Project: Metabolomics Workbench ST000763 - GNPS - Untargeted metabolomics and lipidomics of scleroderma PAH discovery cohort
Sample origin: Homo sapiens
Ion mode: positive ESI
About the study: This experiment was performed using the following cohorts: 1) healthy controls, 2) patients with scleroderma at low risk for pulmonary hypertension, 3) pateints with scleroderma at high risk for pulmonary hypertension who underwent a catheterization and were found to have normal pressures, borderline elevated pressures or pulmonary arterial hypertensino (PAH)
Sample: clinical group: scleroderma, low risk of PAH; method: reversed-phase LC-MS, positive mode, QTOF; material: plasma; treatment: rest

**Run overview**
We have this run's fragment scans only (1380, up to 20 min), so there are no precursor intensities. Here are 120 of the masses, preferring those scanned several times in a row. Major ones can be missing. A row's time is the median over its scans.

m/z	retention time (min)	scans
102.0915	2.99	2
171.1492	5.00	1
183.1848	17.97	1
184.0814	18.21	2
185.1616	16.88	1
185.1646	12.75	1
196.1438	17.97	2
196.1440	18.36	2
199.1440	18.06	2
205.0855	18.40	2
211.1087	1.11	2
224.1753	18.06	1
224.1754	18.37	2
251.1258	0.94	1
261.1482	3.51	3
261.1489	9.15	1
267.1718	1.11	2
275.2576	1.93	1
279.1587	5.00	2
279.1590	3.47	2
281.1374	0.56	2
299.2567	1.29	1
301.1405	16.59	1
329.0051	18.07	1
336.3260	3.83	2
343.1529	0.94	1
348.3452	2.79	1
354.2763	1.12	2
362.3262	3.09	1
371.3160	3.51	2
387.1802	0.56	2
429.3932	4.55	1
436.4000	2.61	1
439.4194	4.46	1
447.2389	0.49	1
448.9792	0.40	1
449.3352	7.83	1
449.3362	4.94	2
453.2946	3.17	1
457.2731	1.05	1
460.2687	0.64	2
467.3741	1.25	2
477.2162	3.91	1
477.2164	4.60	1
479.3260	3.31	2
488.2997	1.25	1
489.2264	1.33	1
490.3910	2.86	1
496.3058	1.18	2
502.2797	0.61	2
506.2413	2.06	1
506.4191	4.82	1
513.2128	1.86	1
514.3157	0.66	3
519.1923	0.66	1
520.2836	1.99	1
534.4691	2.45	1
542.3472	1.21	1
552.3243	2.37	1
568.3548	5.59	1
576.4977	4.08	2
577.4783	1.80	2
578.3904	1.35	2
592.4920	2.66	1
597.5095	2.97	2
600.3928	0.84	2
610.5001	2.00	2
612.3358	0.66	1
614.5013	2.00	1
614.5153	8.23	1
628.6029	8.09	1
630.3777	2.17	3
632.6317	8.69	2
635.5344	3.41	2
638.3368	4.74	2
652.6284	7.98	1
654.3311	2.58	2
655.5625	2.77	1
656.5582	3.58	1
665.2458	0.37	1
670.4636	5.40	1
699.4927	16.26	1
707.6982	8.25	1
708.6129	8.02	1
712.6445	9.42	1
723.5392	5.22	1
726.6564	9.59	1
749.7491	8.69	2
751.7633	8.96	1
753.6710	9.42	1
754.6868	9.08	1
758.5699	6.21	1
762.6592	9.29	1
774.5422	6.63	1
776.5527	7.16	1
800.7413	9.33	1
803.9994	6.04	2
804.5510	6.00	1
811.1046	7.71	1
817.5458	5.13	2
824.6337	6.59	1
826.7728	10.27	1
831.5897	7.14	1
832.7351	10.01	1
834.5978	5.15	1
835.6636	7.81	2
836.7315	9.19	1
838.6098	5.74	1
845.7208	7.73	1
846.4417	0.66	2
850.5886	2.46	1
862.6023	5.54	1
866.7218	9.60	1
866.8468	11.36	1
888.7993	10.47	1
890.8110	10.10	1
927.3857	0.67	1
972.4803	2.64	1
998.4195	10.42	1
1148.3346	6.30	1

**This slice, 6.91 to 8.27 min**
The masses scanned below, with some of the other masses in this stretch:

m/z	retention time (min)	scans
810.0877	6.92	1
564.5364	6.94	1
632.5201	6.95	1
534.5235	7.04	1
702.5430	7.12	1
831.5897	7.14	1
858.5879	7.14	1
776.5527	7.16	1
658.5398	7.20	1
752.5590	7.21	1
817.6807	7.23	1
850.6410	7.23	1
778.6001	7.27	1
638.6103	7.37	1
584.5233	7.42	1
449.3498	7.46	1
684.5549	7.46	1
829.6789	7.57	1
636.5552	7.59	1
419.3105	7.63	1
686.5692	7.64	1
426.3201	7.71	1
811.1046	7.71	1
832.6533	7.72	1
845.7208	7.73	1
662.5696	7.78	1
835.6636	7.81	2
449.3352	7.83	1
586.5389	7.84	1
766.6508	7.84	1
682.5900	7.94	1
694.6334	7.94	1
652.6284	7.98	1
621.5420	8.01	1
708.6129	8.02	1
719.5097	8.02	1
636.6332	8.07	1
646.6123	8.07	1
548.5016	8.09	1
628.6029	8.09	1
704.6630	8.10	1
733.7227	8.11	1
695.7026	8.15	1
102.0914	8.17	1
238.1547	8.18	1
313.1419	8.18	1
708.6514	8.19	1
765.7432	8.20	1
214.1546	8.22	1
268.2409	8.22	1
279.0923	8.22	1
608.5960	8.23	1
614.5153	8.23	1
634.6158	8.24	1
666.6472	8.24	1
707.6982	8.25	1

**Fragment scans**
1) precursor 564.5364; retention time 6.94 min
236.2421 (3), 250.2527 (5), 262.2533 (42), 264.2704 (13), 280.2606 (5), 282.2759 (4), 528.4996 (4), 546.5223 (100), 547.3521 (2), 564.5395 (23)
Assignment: Assigned ions: 546.5223 C36H68NO2+, 264.2704 C18H34N+, 262.2533 C18H32N+, 250.2527 C17H32N+. Tentatively the lipid Cer 36:2;O2 (C36H69NO3, [M+H]+). Estimated probability 0.57.

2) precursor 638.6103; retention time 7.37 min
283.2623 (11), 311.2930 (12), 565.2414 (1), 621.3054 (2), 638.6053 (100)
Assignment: Peaks explained: 311.2930 C20H39O2+, 283.2623 C18H35O2+. Ion formula probably C40H80NO4+. Estimated probability 0.62.

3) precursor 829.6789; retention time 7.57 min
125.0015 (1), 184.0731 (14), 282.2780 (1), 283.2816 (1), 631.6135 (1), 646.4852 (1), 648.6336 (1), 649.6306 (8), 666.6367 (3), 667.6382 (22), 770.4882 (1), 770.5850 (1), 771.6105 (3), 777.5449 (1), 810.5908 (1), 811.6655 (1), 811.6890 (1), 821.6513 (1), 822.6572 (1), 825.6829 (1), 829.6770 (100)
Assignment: Fragments: 666.6367 C42H84NO4+, 649.6306 C46H81O+, 184.0731 C5H15NO4P+. Tentatively the lipid SM 42:2;O3 (C47H93N2O7P, [M+H]+). Estimated probability 0.62.

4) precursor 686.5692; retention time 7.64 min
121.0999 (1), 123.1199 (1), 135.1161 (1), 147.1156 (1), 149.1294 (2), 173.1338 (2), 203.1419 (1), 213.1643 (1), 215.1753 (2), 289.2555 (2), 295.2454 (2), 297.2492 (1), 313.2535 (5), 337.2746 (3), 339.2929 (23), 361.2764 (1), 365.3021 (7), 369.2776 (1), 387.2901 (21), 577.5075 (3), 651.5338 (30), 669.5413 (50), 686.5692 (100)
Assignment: Peaks explained: 669.5413 C43H73O5+, 651.5338 C43H71O4+, 387.2901 C25H39O3+, 337.2746 C21H37O3+, 313.2535 C22H33O+. The ion is C43H76NO5+. Estimated probability 1.00. Likely class: Glycerolipids.

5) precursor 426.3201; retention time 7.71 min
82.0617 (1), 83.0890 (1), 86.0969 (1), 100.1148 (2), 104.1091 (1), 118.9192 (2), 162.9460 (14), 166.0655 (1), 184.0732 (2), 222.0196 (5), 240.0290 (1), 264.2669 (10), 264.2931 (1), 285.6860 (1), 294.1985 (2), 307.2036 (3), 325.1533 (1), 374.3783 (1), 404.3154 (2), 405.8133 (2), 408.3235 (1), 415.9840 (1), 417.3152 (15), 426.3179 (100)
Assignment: Precursor loses C6H10O5 to 264.2669. Fragments with one fitting formula: 86.0969 C5H12N+. No formula scored well. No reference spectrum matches.

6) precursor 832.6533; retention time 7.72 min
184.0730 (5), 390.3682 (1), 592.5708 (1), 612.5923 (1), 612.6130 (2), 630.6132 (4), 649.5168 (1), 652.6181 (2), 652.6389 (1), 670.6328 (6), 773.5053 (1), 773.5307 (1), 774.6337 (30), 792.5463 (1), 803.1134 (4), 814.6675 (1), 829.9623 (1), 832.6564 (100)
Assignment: Tentatively the lipid PC O-42:5 (C50H92NO7P, [M+H-H2O]+). A better scan would help confirm this. Estimated probability 0.60.

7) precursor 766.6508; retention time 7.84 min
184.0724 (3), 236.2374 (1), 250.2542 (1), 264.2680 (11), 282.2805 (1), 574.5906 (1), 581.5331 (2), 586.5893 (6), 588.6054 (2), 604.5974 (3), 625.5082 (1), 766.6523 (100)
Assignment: Precursor loses C6H10O5 to 604.5974, C6H12O6 to 586.5893. No formula scored well. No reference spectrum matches.

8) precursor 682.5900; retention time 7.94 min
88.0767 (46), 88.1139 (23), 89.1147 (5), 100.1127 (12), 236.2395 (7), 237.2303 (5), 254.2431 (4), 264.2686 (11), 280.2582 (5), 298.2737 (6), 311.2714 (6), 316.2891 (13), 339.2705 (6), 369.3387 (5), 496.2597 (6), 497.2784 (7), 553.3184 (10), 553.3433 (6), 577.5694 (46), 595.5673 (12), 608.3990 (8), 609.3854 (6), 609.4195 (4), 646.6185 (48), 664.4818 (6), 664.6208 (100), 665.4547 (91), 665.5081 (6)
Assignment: Fragments with one fitting formula: 100.1127 C6H14N+, 88.0767 C4H10NO+. No formula scored well. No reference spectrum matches.

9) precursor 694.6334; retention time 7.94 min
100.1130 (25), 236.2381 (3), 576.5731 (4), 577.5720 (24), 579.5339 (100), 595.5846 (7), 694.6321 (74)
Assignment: Fragment formulas: 595.5846 C42H75O+, 579.5339 C37H71O4+, 577.5720 C42H73+, 576.5731 C38H74NO2+, 100.1130 C6H14N+. Ion formula probably C43H84NO5+. Estimated probability 0.70.

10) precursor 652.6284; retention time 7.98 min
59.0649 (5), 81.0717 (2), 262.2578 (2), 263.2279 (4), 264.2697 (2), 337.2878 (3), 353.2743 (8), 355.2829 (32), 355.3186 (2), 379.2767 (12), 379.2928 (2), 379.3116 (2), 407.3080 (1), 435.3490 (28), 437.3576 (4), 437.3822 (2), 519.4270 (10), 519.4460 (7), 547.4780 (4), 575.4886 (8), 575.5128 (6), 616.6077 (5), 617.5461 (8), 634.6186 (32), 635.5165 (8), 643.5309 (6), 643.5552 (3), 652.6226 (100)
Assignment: Precursor loses H2O to 634.6186, 2 H2O to 616.6077. No formula scored well. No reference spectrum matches.

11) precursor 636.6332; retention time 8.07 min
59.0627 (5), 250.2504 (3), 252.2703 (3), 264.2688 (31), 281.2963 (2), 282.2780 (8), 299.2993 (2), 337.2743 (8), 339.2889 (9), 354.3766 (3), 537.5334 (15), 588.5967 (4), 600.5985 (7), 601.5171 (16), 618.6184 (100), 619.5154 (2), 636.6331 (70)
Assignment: Peaks explained: 618.6184 C41H80NO2+, 339.2889 C21H39O3+, 337.2743 C21H37O3+, 264.2688 C18H34N+. Ion C41H82NO3+, likely [M+H]+ of C41H81NO3; structure open. Estimated probability 0.96. Likely class: Sphingolipids.

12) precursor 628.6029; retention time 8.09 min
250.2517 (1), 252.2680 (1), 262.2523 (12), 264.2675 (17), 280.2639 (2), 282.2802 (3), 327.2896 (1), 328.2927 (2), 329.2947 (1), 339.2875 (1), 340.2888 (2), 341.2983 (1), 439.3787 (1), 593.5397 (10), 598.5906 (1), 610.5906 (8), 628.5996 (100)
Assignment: The ion is C42H78NO2+. Estimated probability 0.99.

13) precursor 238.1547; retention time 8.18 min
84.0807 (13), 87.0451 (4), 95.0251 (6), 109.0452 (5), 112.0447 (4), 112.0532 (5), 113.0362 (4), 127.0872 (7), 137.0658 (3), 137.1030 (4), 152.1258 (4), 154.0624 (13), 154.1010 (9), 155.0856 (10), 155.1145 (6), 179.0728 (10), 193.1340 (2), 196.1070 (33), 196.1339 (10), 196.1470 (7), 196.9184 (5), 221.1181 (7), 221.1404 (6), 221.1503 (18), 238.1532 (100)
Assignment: Ion formula probably C12H20N3O2+. This ion alone may not settle the call.

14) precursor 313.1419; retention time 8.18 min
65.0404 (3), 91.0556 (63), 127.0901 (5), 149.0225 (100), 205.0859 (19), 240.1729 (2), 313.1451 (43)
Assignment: [M+H]+ of C19H20O4; probably Benzyl butyl phthalate, CCCCOC(=O)c1ccccc1C(=O)OCc1ccccc1 or a near isomer. Estimated probability 0.78. Likely class: Benzene and substituted derivatives. A better scan would help confirm this.

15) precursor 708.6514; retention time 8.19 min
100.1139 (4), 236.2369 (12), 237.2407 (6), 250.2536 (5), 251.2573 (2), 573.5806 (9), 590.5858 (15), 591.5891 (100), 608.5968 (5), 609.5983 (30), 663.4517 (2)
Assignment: Ranked ion formulas (unconfirmed): C44H86NO5+ 0.51. The first would be C44H82O5 as [M+NH4]+. If C44H86NO5+: peaks explained: 609.5983 C43H77O+, 591.5891 C43H75+, 590.5858 C39H76NO2+. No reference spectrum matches.

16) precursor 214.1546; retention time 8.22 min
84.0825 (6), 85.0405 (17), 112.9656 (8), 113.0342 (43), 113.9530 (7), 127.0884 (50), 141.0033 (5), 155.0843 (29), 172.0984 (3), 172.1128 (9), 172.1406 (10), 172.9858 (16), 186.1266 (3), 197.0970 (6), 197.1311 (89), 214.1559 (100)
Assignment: Ion formula probably C10H20N3O2+. This ion alone may not settle the call.

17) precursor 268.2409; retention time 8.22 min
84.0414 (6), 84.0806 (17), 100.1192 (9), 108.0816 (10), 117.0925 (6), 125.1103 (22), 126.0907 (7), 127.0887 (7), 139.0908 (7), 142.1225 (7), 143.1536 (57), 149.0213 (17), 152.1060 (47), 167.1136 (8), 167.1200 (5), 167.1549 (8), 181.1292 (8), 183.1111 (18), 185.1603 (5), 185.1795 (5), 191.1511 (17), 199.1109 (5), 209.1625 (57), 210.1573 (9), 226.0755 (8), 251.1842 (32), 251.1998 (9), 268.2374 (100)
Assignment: Fragments with one fitting formula: 167.1549 C10H19N2+, 108.0816 C7H10N+. No formula scored well. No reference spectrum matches.

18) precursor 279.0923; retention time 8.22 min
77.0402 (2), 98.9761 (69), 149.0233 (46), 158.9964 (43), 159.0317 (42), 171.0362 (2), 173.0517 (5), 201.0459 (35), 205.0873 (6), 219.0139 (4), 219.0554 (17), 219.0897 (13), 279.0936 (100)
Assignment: Precursor loses C6H6 to 201.0459. The ion is C18H16OP+. Some main peaks are unassigned, so the spectrum may be mixed.

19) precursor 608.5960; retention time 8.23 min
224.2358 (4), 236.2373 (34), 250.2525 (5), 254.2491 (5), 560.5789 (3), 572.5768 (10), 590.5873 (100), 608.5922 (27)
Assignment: Precursor loses H2O to 590.5873. Fragment formulas: 590.5873 C39H76NO2+, 236.2373 C16H30N+. Tentatively the lipid Cer 39:1;O2 (C39H77NO3, [M+H]+). Estimated probability 0.62.

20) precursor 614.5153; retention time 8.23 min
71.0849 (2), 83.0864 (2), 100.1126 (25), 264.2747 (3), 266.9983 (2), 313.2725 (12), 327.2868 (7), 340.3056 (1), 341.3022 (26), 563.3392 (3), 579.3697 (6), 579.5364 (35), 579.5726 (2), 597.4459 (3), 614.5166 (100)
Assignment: Fragments with one fitting formula: 100.1126 C6H14N+, 83.0864 C6H11+, 71.0849 C5H11+. No formula scored well. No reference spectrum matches.

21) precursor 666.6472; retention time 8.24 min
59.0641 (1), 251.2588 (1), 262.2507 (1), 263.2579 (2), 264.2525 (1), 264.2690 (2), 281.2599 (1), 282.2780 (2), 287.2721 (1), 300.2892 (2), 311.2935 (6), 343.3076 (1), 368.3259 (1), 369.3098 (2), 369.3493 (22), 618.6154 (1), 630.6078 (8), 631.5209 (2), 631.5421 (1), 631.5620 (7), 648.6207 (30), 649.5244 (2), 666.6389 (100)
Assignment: Reads as inorganic or metal-containing ion. A better scan would help confirm this. Estimated probability 0.78.

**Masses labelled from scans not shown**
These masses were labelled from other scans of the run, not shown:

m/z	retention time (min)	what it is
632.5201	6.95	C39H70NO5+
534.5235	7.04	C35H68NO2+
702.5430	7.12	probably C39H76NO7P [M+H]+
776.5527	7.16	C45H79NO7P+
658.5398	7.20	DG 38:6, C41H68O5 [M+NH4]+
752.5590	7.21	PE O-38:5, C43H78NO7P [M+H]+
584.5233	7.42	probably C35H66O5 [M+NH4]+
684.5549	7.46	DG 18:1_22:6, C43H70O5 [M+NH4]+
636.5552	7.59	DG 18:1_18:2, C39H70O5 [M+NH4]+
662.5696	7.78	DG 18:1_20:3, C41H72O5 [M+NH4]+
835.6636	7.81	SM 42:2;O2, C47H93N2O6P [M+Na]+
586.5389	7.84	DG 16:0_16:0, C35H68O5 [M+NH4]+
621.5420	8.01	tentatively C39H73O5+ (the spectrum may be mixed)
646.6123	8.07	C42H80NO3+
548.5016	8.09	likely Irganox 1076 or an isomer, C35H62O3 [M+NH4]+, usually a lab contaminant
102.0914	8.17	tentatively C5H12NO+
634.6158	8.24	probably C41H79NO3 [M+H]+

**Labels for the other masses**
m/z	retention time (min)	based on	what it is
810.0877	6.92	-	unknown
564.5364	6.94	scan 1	tentatively Cer 36:2;O2, C36H69NO3 [M+H]+
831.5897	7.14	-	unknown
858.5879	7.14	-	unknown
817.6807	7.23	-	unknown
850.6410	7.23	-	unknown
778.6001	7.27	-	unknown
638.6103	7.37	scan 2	tentatively C40H80NO4+
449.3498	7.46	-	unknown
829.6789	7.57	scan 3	tentatively SM 42:2;O3, C47H93N2O7P [M+H]+
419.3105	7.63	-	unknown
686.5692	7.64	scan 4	C43H76NO5+
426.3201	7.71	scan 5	unknown
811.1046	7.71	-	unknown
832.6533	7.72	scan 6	tentatively PC O-42:5, C50H92NO7P [M+H-H2O]+
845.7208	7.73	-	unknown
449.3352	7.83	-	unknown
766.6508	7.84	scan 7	unknown
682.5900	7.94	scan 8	unknown
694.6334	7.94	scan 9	tentatively C43H84NO5+
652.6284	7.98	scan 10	unknown
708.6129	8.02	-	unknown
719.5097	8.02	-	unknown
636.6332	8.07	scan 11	probably C41H81NO3 [M+H]+
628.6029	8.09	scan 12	C42H78NO2+
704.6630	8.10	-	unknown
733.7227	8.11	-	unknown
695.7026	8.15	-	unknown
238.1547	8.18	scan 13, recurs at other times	tentatively C12H20N3O2+ (perhaps background, or a peak's tail)
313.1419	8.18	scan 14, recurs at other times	likely Benzyl butyl phthalate or an isomer, C19H20O4 [M+H]+, usually a lab contaminant (perhaps background, or a peak's tail)
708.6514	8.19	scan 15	unknown
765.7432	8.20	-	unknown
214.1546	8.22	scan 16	tentatively C10H20N3O2+
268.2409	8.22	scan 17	unknown
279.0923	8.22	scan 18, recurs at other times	probably C18H16OP+ (the spectrum may be mixed) (perhaps background, or a peak's tail)
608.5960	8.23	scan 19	tentatively Cer 39:1;O2, C39H77NO3 [M+H]+
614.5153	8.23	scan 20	unknown
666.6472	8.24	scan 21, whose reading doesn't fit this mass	unknown
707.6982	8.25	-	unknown